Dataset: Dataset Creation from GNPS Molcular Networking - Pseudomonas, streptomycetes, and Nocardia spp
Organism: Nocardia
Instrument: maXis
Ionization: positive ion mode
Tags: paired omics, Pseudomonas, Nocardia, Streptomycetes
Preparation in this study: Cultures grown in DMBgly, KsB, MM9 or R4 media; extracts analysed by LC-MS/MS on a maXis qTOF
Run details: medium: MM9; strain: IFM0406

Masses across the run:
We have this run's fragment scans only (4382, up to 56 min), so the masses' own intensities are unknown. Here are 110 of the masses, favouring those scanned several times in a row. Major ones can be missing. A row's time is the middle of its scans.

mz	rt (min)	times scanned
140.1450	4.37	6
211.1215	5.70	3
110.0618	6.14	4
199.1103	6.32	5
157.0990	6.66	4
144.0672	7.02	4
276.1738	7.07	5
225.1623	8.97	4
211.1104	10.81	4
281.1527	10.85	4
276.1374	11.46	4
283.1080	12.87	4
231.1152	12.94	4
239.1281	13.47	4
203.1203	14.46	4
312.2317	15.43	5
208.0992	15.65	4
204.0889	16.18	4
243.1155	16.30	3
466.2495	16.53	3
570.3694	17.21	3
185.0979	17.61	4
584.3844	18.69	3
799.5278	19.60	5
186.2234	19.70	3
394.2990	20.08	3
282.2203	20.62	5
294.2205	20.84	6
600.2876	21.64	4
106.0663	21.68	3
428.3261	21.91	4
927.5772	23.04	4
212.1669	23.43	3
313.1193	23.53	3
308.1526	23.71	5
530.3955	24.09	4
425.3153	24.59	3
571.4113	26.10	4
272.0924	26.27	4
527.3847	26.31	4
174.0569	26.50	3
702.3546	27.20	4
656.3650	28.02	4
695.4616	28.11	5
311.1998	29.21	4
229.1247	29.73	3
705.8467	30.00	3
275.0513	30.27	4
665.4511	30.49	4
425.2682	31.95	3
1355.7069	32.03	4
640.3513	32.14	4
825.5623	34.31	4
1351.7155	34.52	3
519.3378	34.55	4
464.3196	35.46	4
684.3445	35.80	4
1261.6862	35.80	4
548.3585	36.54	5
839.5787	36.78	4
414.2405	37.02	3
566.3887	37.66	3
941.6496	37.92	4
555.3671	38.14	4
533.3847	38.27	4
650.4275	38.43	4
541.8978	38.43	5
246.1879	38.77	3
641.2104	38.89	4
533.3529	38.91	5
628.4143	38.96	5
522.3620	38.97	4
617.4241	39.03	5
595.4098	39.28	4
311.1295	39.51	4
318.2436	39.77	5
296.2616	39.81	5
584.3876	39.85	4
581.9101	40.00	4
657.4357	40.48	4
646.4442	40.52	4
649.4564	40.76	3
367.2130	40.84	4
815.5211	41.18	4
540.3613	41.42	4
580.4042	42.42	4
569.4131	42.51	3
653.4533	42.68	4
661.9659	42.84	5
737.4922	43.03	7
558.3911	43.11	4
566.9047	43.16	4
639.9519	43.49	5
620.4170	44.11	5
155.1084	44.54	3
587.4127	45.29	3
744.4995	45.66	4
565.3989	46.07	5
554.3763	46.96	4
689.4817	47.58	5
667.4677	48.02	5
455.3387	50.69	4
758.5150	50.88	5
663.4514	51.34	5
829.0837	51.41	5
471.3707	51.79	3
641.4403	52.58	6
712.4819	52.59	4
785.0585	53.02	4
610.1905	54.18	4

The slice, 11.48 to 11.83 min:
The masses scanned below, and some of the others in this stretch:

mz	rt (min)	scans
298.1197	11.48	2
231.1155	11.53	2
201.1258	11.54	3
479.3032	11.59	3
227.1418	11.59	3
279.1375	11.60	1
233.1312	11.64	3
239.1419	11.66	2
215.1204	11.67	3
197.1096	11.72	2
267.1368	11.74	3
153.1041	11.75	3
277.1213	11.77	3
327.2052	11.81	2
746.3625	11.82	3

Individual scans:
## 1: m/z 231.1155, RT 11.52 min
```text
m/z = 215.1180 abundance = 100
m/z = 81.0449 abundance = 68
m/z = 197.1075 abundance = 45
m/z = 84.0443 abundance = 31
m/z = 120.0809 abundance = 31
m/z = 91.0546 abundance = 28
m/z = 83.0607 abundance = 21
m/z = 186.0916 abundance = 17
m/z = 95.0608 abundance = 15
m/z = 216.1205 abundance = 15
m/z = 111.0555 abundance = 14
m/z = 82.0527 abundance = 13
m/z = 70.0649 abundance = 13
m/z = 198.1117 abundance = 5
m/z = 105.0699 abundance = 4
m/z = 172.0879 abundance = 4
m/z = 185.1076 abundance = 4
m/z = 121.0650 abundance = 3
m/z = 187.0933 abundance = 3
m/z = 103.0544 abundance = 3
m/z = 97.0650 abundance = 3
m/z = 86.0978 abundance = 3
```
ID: C13H15N2O2+; most likely C13H14N2O2 as [M+H]+. No structure assigned. Estimated probability 0.82.
Peak formulas, by exact mass:
70.0649 C4H8N+
81.0449 C4H5N2+
83.0607 C4H7N2+
84.0443 C4H6NO+
91.0546 C7H7+
95.0608 C5H7N2+
105.0699 C8H9+
111.0555 C5H7N2O+
120.0809 C8H10N+
186.0916 C12H12NO+ (CH3NO lost)

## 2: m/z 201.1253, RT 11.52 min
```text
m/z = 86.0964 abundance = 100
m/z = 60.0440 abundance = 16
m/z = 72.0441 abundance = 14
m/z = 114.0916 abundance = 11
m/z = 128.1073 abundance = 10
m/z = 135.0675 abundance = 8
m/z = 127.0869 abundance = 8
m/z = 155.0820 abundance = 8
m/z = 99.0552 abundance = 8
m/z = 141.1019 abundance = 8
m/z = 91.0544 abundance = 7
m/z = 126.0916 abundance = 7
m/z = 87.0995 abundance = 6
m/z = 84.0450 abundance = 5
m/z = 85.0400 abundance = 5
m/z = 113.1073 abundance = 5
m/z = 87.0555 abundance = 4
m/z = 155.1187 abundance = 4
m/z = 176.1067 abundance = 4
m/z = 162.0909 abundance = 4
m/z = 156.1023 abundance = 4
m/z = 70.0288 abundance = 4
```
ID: The ion is C9H17N2O3+. Estimated probability 1.00.
Peak formulas, by exact mass:
60.0440 C2H6NO+
72.0441 C3H6NO+
84.0450 C4H6NO+
85.0400 C3H5N2O+
86.0964 C5H12N+
87.0555 C3H7N2O+
91.0544 C7H7+
99.0552 C4H7N2O+
113.1073 C6H13N2+ (C3H4O3 lost)
114.0916 C6H12NO+ (C3H5NO2 lost)
126.0916 C7H12NO+ (C2H5NO2 lost)
127.0869 C6H11N2O+ (C3H6O2 lost)
128.1073 C7H14NO+ (C2H3NO2 lost)
141.1019 C7H13N2O+ (C2H4O2 lost)
155.0820 C7H11N2O2+ (C2H6O lost)

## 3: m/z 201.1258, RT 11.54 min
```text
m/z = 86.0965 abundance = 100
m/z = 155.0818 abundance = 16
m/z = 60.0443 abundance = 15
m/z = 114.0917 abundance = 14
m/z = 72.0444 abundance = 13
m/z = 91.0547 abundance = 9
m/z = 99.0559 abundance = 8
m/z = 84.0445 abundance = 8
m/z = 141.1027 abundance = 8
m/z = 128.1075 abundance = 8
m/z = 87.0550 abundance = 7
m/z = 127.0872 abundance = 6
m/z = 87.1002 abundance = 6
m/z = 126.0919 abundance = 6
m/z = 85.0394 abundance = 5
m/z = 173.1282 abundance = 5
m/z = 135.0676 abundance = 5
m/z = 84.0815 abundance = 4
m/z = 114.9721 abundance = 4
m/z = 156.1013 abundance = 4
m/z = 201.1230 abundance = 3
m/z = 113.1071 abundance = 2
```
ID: C9H17N2O3+; most likely C9H16N2O3 as [M+H]+. No structure assigned. Estimated probability 0.84.
Peak formulas, by exact mass:
60.0443 C2H6NO+
72.0444 C3H6NO+
84.0445 C4H6NO+
85.0394 C3H5N2O+
86.0965 C5H12N+
87.0550 C3H7N2O+
91.0547 C7H7+
99.0559 C4H7N2O+
114.0917 C6H12NO+ (C3H5NO2 lost)
126.0919 C7H12NO+ (C2H5NO2 lost)
127.0872 C6H11N2O+ (C3H6O2 lost)
128.1075 C7H14NO+ (C2H3NO2 lost)
141.1027 C7H13N2O+ (C2H4O2 lost)
155.0818 C7H11N2O2+ (C2H6O lost)
173.1282 C8H17N2O2+ (CO lost)
201.1230 C9H17N2O3+ precursor

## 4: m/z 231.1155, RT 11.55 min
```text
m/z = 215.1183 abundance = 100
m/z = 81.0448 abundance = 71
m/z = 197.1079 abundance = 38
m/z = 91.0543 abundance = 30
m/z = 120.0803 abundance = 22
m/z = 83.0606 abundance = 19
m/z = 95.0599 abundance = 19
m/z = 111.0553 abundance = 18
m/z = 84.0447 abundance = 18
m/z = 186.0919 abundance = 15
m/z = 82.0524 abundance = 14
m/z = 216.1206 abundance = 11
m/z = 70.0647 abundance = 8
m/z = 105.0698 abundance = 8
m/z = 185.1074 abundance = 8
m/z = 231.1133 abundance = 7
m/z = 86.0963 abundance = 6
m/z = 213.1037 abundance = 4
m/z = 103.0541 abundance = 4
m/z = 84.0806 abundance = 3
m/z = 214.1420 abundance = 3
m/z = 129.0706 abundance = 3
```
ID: The ion is C13H15N2O2+. Estimated probability 0.99.
Peak formulas, by exact mass:
70.0647 C4H8N+
81.0448 C4H5N2+
83.0606 C4H7N2+
84.0447 C4H6NO+
91.0543 C7H7+
95.0599 C5H7N2+
105.0698 C8H9+
111.0553 C5H7N2O+
120.0803 C8H10N+
185.1074 C12H13N2+ (CH2O2 lost)
186.0919 C12H12NO+ (CH3NO lost)
213.1037 C13H13N2O+ (H2O lost)
231.1133 C13H15N2O2+ precursor

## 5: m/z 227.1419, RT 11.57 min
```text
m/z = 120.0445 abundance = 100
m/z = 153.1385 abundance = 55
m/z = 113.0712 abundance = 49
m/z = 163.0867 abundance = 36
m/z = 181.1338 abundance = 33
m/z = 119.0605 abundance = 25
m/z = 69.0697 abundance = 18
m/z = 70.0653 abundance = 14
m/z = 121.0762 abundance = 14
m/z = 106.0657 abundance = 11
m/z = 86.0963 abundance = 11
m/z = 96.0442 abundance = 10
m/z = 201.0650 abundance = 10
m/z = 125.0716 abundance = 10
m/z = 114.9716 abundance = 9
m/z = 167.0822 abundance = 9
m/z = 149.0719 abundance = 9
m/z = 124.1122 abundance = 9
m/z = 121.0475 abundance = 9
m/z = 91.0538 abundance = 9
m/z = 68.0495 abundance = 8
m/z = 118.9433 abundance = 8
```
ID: C11H19N2O3+; most likely C11H18N2O3 as [M+H]+. No structure assigned. Estimated probability 0.78.
Peak formulas, by exact mass:
68.0495 C4H6N+
69.0697 C5H9+
70.0653 C4H8N+
86.0963 C5H12N+
91.0538 C7H7+
96.0442 C5H6NO+
106.0657 C7H8N+
113.0712 C5H9N2O+
119.0605 C7H7N2+
120.0445 C7H6NO+
121.0762 C7H9N2+
124.1122 C8H14N+
125.0716 C6H9N2O+
149.0719 C8H9N2O+
153.1385 C9H17N2+ (C2H2O3 lost)
163.0867 C9H11N2O+
167.0822 C8H11N2O2+ (C3H8O lost)
181.1338 C10H17N2O+ (CH2O2 lost)

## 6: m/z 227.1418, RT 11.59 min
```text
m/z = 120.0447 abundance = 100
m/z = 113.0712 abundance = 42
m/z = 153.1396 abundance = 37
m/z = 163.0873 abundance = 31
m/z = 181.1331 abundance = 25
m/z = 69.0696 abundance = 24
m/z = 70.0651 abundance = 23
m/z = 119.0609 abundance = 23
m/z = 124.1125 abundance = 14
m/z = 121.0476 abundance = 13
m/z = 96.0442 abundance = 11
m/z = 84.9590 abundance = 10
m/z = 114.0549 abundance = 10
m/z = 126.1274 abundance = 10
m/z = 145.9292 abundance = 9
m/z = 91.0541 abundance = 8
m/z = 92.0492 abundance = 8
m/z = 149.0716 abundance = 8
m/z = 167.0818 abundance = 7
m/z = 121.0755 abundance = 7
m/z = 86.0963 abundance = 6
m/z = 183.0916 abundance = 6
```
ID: C11H19N2O3+; most likely C11H18N2O3 as [M+H]+. No structure assigned. Estimated probability 0.78.
Peak formulas, by exact mass:
69.0696 C5H9+
70.0651 C4H8N+
86.0963 C5H12N+
91.0541 C7H7+
92.0492 C6H6N+
96.0442 C5H6NO+
113.0712 C5H9N2O+
114.0549 C5H8NO2+
119.0609 C7H7N2+
120.0447 C7H6NO+
121.0755 C7H9N2+
124.1125 C8H14N+
126.1274 C8H16N+
149.0716 C8H9N2O+
153.1396 C9H17N2+ (C2H2O3 lost)
163.0873 C9H11N2O+
167.0818 C8H11N2O2+ (C3H8O lost)
181.1331 C10H17N2O+ (CH2O2 lost)

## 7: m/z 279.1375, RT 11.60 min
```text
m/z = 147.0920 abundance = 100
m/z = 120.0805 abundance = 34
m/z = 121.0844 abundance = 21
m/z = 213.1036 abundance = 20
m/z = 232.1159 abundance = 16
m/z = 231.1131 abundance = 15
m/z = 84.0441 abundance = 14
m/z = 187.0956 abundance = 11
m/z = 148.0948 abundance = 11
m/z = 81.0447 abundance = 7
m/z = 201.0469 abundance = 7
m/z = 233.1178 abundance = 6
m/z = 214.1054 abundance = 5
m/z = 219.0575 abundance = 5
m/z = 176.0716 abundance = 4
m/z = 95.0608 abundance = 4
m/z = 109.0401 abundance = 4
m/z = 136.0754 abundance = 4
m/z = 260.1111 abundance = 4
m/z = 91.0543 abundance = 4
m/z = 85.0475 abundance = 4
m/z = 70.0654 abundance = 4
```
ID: Best ion formula, uncertain: C14H19N2O4+. Estimated probability 0.69.
Peak formulas, by exact mass:
81.0447 C4H5N2+
84.0441 C4H6NO+
95.0608 C5H7N2+
109.0401 C5H5N2O+
120.0805 C8H10N+
136.0754 C8H10NO+
147.0920 C9H11N2+
176.0716 C10H10NO2+
187.0956 C9H15O4+ (C5H4N2 lost)
213.1036 C13H13N2O+
231.1131 C13H15N2O2+ (CH4O2 lost)
Chance of each structure for C14H18N2O4 [M+H]+:
alpha-ribazole, Cc1cc2ncn(C3OC(CO)C(O)C3O)c2cc1C: 0.49
something else: 0.51

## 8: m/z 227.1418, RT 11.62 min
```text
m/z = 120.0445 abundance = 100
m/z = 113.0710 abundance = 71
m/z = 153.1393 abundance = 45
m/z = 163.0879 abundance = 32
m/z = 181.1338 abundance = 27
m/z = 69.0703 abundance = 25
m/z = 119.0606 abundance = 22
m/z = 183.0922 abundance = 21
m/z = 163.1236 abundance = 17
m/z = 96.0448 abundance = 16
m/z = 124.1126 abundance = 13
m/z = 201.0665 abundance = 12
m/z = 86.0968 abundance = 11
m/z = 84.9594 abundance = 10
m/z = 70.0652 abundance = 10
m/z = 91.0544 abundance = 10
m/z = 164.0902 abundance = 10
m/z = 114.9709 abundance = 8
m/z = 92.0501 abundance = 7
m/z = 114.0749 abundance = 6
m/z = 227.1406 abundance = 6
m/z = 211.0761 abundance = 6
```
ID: C11H19N2O3+; most likely C11H18N2O3 as [M+H]+. No structure assigned. Estimated probability 0.78.
Peak formulas, by exact mass:
69.0703 C5H9+
70.0652 C4H8N+
86.0968 C5H12N+
91.0544 C7H7+
92.0501 C6H6N+
96.0448 C5H6NO+
113.0710 C5H9N2O+
119.0606 C7H7N2+
120.0445 C7H6NO+
124.1126 C8H14N+
153.1393 C9H17N2+ (C2H2O3 lost)
163.0879 C9H11N2O+
163.1236 C10H15N2+ (CH2O2 + H2O lost)
181.1338 C10H17N2O+ (CH2O2 lost)
227.1406 C11H19N2O3+ precursor

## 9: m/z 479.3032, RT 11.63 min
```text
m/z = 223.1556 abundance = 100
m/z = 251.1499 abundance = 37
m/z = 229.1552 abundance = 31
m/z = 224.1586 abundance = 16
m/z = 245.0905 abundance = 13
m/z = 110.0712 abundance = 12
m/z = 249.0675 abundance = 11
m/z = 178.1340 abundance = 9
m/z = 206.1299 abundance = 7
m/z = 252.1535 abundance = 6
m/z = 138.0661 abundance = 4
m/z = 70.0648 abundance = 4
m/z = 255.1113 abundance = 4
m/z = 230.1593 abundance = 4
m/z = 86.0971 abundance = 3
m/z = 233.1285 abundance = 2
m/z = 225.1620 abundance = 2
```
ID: The ion is C23H39N6O5+. Estimated probability 0.94. Class: Polypeptides.
Peak formulas, by exact mass:
70.0648 C4H8N+
110.0712 C5H8N3+
138.0661 C6H8N3O+
178.1340 C10H16N3+
206.1299 C11H16N3O+
229.1552 C11H21N2O3+
249.0675 C15H9N2O2+
251.1499 C12H19N4O2+

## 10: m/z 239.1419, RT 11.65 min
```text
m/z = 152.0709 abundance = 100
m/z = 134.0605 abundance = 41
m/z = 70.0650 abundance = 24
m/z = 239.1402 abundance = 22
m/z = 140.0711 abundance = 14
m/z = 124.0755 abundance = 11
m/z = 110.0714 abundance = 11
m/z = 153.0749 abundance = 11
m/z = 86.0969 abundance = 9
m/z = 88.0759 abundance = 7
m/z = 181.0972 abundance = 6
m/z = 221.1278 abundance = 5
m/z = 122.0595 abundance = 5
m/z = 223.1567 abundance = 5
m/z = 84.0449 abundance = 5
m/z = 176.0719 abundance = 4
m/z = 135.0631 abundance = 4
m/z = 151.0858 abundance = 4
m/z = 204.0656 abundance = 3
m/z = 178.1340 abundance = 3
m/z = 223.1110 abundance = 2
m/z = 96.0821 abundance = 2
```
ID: C12H19N2O3+; most likely C12H18N2O3 as [M+H]+. No structure assigned. Estimated probability 0.93. Class: Pyridines and derivatives.
Peak formulas, by exact mass:
70.0650 C4H8N+
84.0449 C4H6NO+
86.0969 C5H12N+
88.0759 C4H10NO+
122.0595 C7H8NO+
124.0755 C7H10NO+
134.0605 C8H8NO+
140.0711 C7H10NO2+ (C5H9NO lost)
152.0709 C8H10NO2+ (C4H9NO lost)
176.0719 C10H10NO2+
181.0972 C9H13N2O2+ (C3H6O lost)
221.1278 C12H17N2O2+ (H2O lost)
239.1402 C12H19N2O3+ precursor
Chance of each structure for C12H18N2O3 [M+H]+:
CCCC(=O)NCc1c(CO)cnc(C)c1O (in silico): 0.07
Cc1ncc(CO)c(CNC(=O)C(C)C)c1O: 0.05
something else: 0.88

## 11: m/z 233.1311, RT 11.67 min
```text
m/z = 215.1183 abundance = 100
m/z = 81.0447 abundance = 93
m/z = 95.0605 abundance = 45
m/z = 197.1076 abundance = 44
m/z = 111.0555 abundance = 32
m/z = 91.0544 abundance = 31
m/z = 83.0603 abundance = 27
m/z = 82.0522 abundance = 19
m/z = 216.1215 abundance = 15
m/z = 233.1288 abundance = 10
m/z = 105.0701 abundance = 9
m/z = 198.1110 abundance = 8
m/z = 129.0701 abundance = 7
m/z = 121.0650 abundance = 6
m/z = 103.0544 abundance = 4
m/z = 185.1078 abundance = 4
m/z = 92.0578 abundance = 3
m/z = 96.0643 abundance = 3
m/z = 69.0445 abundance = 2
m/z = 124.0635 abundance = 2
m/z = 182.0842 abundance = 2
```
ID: C13H17N2O2+; most likely C13H16N2O2 as [M+H]+. No structure assigned. Estimated probability 1.00. Class: Benzene and substituted derivatives.
Peak formulas, by exact mass:
81.0447 C4H5N2+
83.0603 C4H7N2+
91.0544 C7H7+
95.0605 C5H7N2+
103.0544 C8H7+
105.0701 C8H9+
111.0555 C5H7N2O+
121.0650 C8H9O+
129.0701 C10H9+
197.1076 C13H13N2+ (2 H2O lost)
215.1183 C13H15N2O+ (H2O lost)
233.1288 C13H17N2O2+ precursor

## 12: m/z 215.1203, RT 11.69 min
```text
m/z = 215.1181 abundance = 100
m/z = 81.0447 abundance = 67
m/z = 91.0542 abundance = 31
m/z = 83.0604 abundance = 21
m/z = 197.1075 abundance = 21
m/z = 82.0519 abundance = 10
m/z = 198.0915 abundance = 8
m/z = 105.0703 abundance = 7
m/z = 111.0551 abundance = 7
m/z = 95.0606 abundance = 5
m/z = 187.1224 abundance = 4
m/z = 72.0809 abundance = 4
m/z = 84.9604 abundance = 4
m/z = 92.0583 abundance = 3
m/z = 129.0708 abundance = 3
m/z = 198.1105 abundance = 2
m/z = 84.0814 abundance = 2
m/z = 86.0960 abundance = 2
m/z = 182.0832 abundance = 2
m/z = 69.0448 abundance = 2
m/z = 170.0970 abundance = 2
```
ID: Comes out with scan 11, and together they fit one molecule, C13H16N2O2, as [M+H]+ there and [M+H-H2O]+ here. The ion is then C13H15N2O+.
Peak formulas, by exact mass:
72.0809 C4H10N+
81.0447 C4H5N2+
83.0604 C4H7N2+
91.0542 C7H7+
95.0606 C5H7N2+
105.0703 C8H9+
111.0551 C5H7N2O+
187.1224 C12H15N2+ (CO lost)
197.1075 C13H13N2+ (H2O lost)
198.0915 C13H12NO+ (NH3 lost)
215.1181 C13H15N2O+ precursor

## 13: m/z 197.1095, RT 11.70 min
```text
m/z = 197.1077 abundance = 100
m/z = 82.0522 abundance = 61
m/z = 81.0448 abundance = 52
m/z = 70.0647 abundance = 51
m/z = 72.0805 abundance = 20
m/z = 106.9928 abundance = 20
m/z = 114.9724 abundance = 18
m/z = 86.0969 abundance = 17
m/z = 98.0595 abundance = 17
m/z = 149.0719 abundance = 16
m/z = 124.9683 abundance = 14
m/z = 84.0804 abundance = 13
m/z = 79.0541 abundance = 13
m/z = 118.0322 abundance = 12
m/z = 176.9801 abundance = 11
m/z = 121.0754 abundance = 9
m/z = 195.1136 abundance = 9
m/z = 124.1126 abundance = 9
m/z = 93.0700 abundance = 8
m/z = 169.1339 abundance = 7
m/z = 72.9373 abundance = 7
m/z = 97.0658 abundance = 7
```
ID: Best ion formula, uncertain: C13H13N2+. Possibly formed in the source. Estimated probability 0.65.
Peak formulas, by exact mass:
70.0647 C4H8N+
79.0541 C6H7+
81.0448 C4H5N2+
93.0700 C7H9+
121.0754 C7H9N2+ (C6H4 lost)
197.1077 C13H13N2+ precursor

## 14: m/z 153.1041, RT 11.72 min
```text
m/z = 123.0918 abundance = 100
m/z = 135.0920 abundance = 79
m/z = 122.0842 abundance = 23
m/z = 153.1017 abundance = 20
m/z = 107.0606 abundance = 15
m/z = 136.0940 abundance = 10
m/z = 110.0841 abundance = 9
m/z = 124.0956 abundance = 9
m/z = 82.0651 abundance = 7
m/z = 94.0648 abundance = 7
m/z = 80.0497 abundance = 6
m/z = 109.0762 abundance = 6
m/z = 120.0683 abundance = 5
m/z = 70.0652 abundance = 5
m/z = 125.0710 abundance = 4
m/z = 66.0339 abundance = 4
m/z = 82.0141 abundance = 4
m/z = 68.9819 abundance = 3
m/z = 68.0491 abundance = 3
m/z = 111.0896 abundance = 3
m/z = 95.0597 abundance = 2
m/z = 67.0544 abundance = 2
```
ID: C8H13N2O+; most likely C8H12N2O as [M+H]+. No structure assigned. Estimated probability 0.94.
Peak formulas, by exact mass:
66.0339 C4H4N+ (C4H9NO lost)
70.0652 C4H8N+ (C4H5NO lost)
80.0497 C5H6N+ (C3H7NO lost)
82.0651 C5H8N+ (C3H5NO lost)
94.0648 C6H8N+ (C2H5NO lost)
107.0606 C6H7N2+ (C2H6O lost)
109.0762 C6H9N2+ (C2H4O lost)
122.0842 C7H10N2+•
123.0918 C7H11N2+ (CH2O lost)
125.0710 C6H9N2O+ (C2H4 lost)
135.0920 C8H11N2+ (H2O lost)
153.1017 C8H13N2O+ precursor

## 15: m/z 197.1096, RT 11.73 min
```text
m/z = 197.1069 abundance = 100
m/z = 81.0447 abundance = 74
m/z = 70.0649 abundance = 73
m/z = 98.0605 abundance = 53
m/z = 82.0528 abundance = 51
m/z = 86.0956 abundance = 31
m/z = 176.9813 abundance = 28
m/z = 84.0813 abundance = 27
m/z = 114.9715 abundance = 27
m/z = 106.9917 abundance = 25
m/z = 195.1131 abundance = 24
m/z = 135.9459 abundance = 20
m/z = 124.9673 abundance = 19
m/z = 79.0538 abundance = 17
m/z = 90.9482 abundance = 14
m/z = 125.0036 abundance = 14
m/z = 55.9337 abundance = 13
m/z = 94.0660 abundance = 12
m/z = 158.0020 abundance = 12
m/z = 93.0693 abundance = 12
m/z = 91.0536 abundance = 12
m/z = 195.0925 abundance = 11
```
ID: Best ion formula, uncertain: C13H13N2+. Possibly formed in the source.

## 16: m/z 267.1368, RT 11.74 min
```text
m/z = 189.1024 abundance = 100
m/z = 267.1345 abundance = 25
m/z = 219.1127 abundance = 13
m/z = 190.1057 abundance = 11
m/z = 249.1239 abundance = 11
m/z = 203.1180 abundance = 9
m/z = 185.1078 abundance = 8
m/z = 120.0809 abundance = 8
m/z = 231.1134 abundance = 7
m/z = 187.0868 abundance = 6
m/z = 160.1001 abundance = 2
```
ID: C13H19N2O4+; most likely C13H18N2O4 as [M+H]+. No structure assigned. Estimated probability 0.92. Class: Benzimidazoles.
Peak formulas, by exact mass:
120.0809 C8H10N+
185.1078 C12H13N2+
187.0868 C11H11N2O+
189.1024 C11H13N2O+ (C2H6O3 lost)
203.1180 C12H15N2O+ (CH2O2 + H2O lost)
219.1127 C12H15N2O2+ (CH4O2 lost)
231.1134 C13H15N2O2+ (2 H2O lost)
249.1239 C13H17N2O3+ (H2O lost)
267.1345 C13H19N2O4+ precursor
Chance of each structure for C13H18N2O4 [M+H]+:
Cc1cc2nc(C(O)C(O)C(O)CO)[nH]c2cc1C (in silico): 0.20
something else: 0.80

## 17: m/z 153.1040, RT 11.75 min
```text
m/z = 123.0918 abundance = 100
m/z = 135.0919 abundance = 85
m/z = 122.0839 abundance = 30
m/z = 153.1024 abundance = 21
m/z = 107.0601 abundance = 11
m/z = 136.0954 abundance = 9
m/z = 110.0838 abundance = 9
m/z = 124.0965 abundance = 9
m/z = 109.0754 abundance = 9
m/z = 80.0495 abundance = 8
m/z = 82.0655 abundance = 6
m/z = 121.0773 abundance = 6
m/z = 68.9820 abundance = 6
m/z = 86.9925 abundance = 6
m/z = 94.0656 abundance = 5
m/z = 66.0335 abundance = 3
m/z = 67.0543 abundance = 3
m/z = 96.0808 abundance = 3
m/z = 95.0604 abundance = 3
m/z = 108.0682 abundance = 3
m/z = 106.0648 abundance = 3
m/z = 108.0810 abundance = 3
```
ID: C8H13N2O+; most likely C8H12N2O as [M+H]+. No structure assigned. Estimated probability 0.91. Class: Diazines.
Peak formulas, by exact mass:
80.0495 C5H6N+ (C3H7NO lost)
82.0655 C5H8N+ (C3H5NO lost)
94.0656 C6H8N+ (C2H5NO lost)
107.0601 C6H7N2+ (C2H6O lost)
109.0754 C6H9N2+ (C2H4O lost)
121.0773 C7H9N2+ (CH4O lost)
122.0839 C7H10N2+•
123.0918 C7H11N2+ (CH2O lost)
135.0919 C8H11N2+ (H2O lost)
153.1024 C8H13N2O+ precursor
Chance of each structure for C8H12N2O [M+H]+:
2-(3,6-dimethylpyrazin-2-yl)ethanol, Cc1cnc(C)c(CCO)n1: 0.14
CCc1cncc(CCO)n1 (in silico): 0.04
Cc1cnc(CCO)c(C)n1 (in silico): 0.03
CCc1cnc(CCO)cn1 (in silico): 0.03
something else: 0.76

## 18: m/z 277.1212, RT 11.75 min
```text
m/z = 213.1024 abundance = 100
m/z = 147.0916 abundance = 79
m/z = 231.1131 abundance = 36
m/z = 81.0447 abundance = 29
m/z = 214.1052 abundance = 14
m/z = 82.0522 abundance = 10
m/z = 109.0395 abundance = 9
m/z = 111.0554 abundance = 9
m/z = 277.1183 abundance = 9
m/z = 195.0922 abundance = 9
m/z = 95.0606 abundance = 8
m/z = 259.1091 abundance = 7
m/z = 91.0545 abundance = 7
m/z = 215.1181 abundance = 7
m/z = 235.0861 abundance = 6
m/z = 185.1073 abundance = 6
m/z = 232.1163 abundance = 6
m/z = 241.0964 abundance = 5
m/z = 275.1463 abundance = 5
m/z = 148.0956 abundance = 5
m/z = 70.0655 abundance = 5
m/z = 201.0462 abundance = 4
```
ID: C14H17N2O4+; most likely C14H16N2O4 as [M+H]+. No structure assigned. Estimated probability 0.98.
Peak formulas, by exact mass:
70.0655 C4H8N+
81.0447 C4H5N2+
91.0545 C7H7+
95.0606 C5H7N2+
109.0395 C5H5N2O+
111.0554 C5H7N2O+
147.0916 C9H11N2+
185.1073 C12H13N2+ (C2H4O4 lost)
195.0922 C13H11N2+
213.1024 C13H13N2O+ (CH2O2 + H2O lost)
215.1181 C13H15N2O+ (CH2O3 lost)
231.1131 C13H15N2O2+ (CH2O2 lost)
241.0964 C14H13N2O2+ (2 H2O lost)
259.1091 C14H15N2O3+ (H2O lost)
277.1183 C14H17N2O4+ precursor

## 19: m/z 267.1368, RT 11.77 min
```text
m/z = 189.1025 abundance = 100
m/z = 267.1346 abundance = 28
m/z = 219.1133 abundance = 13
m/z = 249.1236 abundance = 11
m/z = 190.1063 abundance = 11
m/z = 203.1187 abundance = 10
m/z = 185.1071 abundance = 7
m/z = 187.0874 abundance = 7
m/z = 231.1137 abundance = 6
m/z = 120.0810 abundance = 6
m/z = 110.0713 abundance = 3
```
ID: C13H19N2O4+; most likely C13H18N2O4 as [M+H]+. No structure assigned. Estimated probability 0.92. Class: Benzimidazoles.
Peak formulas, by exact mass:
120.0810 C8H10N+
185.1071 C12H13N2+
187.0874 C11H11N2O+
189.1025 C11H13N2O+ (C2H6O3 lost)
203.1187 C12H15N2O+ (CH2O2 + H2O lost)
219.1133 C12H15N2O2+ (CH4O2 lost)
231.1137 C13H15N2O2+ (2 H2O lost)
249.1236 C13H17N2O3+ (H2O lost)
267.1346 C13H19N2O4+ precursor
Chance of each structure for C13H18N2O4 [M+H]+:
Cc1cc2nc(C(O)C(O)C(O)CO)[nH]c2cc1C (in silico): 0.20
something else: 0.80

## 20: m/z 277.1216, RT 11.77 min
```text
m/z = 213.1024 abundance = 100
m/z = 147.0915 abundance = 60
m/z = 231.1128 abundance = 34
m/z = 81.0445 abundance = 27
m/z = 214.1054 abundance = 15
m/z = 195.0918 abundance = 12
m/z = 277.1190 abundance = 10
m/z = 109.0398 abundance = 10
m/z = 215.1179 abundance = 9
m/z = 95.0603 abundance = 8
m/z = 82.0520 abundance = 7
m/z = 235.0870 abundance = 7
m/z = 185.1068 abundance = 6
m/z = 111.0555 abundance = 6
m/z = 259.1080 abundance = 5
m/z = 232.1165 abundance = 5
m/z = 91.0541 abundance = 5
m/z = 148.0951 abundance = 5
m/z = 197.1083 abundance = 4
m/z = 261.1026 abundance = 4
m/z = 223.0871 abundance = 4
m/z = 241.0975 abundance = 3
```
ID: C14H17N2O4+; most likely C14H16N2O4 as [M+H]+. No structure assigned. Estimated probability 0.98.
Peak formulas, by exact mass:
81.0445 C4H5N2+
91.0541 C7H7+
95.0603 C5H7N2+
109.0398 C5H5N2O+
111.0555 C5H7N2O+
147.0915 C9H11N2+
185.1068 C12H13N2+ (C2H4O4 lost)
195.0918 C13H11N2+
197.1083 C13H13N2+ (CH4O4 lost)
213.1024 C13H13N2O+ (CH2O2 + H2O lost)
215.1179 C13H15N2O+ (CH2O3 lost)
231.1128 C13H15N2O2+ (CH2O2 lost)
259.1080 C14H15N2O3+ (H2O lost)
277.1190 C14H17N2O4+ precursor

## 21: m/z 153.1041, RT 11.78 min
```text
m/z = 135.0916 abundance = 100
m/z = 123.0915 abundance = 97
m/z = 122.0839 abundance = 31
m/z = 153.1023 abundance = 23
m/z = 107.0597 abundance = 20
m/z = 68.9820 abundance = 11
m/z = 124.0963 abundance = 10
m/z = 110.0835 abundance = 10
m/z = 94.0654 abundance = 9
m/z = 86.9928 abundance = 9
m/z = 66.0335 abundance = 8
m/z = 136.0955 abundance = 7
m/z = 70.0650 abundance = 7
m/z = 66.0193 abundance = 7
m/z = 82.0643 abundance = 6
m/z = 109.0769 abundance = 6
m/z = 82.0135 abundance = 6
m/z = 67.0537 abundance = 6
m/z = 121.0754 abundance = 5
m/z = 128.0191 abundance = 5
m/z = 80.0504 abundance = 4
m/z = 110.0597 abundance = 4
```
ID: C8H13N2O+; most likely C8H12N2O as [M+H]+. No structure assigned. Estimated probability 0.93.
Peak formulas, by exact mass:
66.0335 C4H4N+ (C4H9NO lost)
67.0537 C5H7+ (C3H6N2O lost)
70.0650 C4H8N+ (C4H5NO lost)
80.0504 C5H6N+ (C3H7NO lost)
82.0643 C5H8N+ (C3H5NO lost)
94.0654 C6H8N+ (C2H5NO lost)
107.0597 C6H7N2+ (C2H6O lost)
109.0769 C6H9N2+ (C2H4O lost)
121.0754 C7H9N2+ (CH4O lost)
122.0839 C7H10N2+•
123.0915 C7H11N2+ (CH2O lost)
135.0916 C8H11N2+ (H2O lost)
153.1023 C8H13N2O+ precursor

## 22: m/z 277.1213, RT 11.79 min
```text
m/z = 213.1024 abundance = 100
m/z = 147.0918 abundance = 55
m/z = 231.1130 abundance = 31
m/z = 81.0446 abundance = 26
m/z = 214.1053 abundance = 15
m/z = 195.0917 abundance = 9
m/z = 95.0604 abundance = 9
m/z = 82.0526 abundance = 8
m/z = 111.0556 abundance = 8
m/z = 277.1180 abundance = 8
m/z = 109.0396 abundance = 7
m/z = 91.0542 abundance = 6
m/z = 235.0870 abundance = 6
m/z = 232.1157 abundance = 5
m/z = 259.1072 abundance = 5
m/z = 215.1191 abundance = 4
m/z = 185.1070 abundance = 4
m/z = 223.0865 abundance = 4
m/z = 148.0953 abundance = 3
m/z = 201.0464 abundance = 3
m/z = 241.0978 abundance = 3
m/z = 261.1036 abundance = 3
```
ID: C14H17N2O4+; most likely C14H16N2O4 as [M+H]+. No structure assigned. Estimated probability 0.98.
Peak formulas, by exact mass:
81.0446 C4H5N2+
91.0542 C7H7+
95.0604 C5H7N2+
109.0396 C5H5N2O+
111.0556 C5H7N2O+
147.0918 C9H11N2+
195.0917 C13H11N2+
213.1024 C13H13N2O+ (CH2O2 + H2O lost)
215.1191 C13H15N2O+ (CH2O3 lost)
231.1130 C13H15N2O2+ (CH2O2 lost)
259.1072 C14H15N2O3+ (H2O lost)
277.1180 C14H17N2O4+ precursor

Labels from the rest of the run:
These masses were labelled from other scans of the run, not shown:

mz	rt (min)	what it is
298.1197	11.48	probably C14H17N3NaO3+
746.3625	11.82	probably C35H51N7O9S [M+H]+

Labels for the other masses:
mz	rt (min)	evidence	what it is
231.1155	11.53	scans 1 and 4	probably C13H14N2O2 [M+H]+
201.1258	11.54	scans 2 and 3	probably C9H16N2O3 [M+H]+
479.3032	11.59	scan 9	C23H39N6O5+
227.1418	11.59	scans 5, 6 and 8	probably C11H18N2O3 [M+H]+
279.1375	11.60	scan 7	tentatively C14H19N2O4+
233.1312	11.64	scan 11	probably C13H16N2O2 [M+H]+
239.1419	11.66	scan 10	probably C12H18N2O3 [M+H]+
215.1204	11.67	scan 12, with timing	probably [M+H-H2O]+ of the molecule that gives 233.1312 (C13H16N2O2)
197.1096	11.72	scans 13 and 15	tentatively C13H13N2+
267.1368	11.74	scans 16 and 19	probably C13H18N2O4 [M+H]+
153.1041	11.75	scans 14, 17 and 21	probably C8H12N2O [M+H]+
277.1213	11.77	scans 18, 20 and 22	probably C14H16N2O4 [M+H]+
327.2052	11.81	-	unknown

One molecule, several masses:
- At 11.64 min, 2 masses probably come from one molecule, C13H16N2O2: 233.1312 [M+H]+ and 215.1204 [M+H-H2O]+.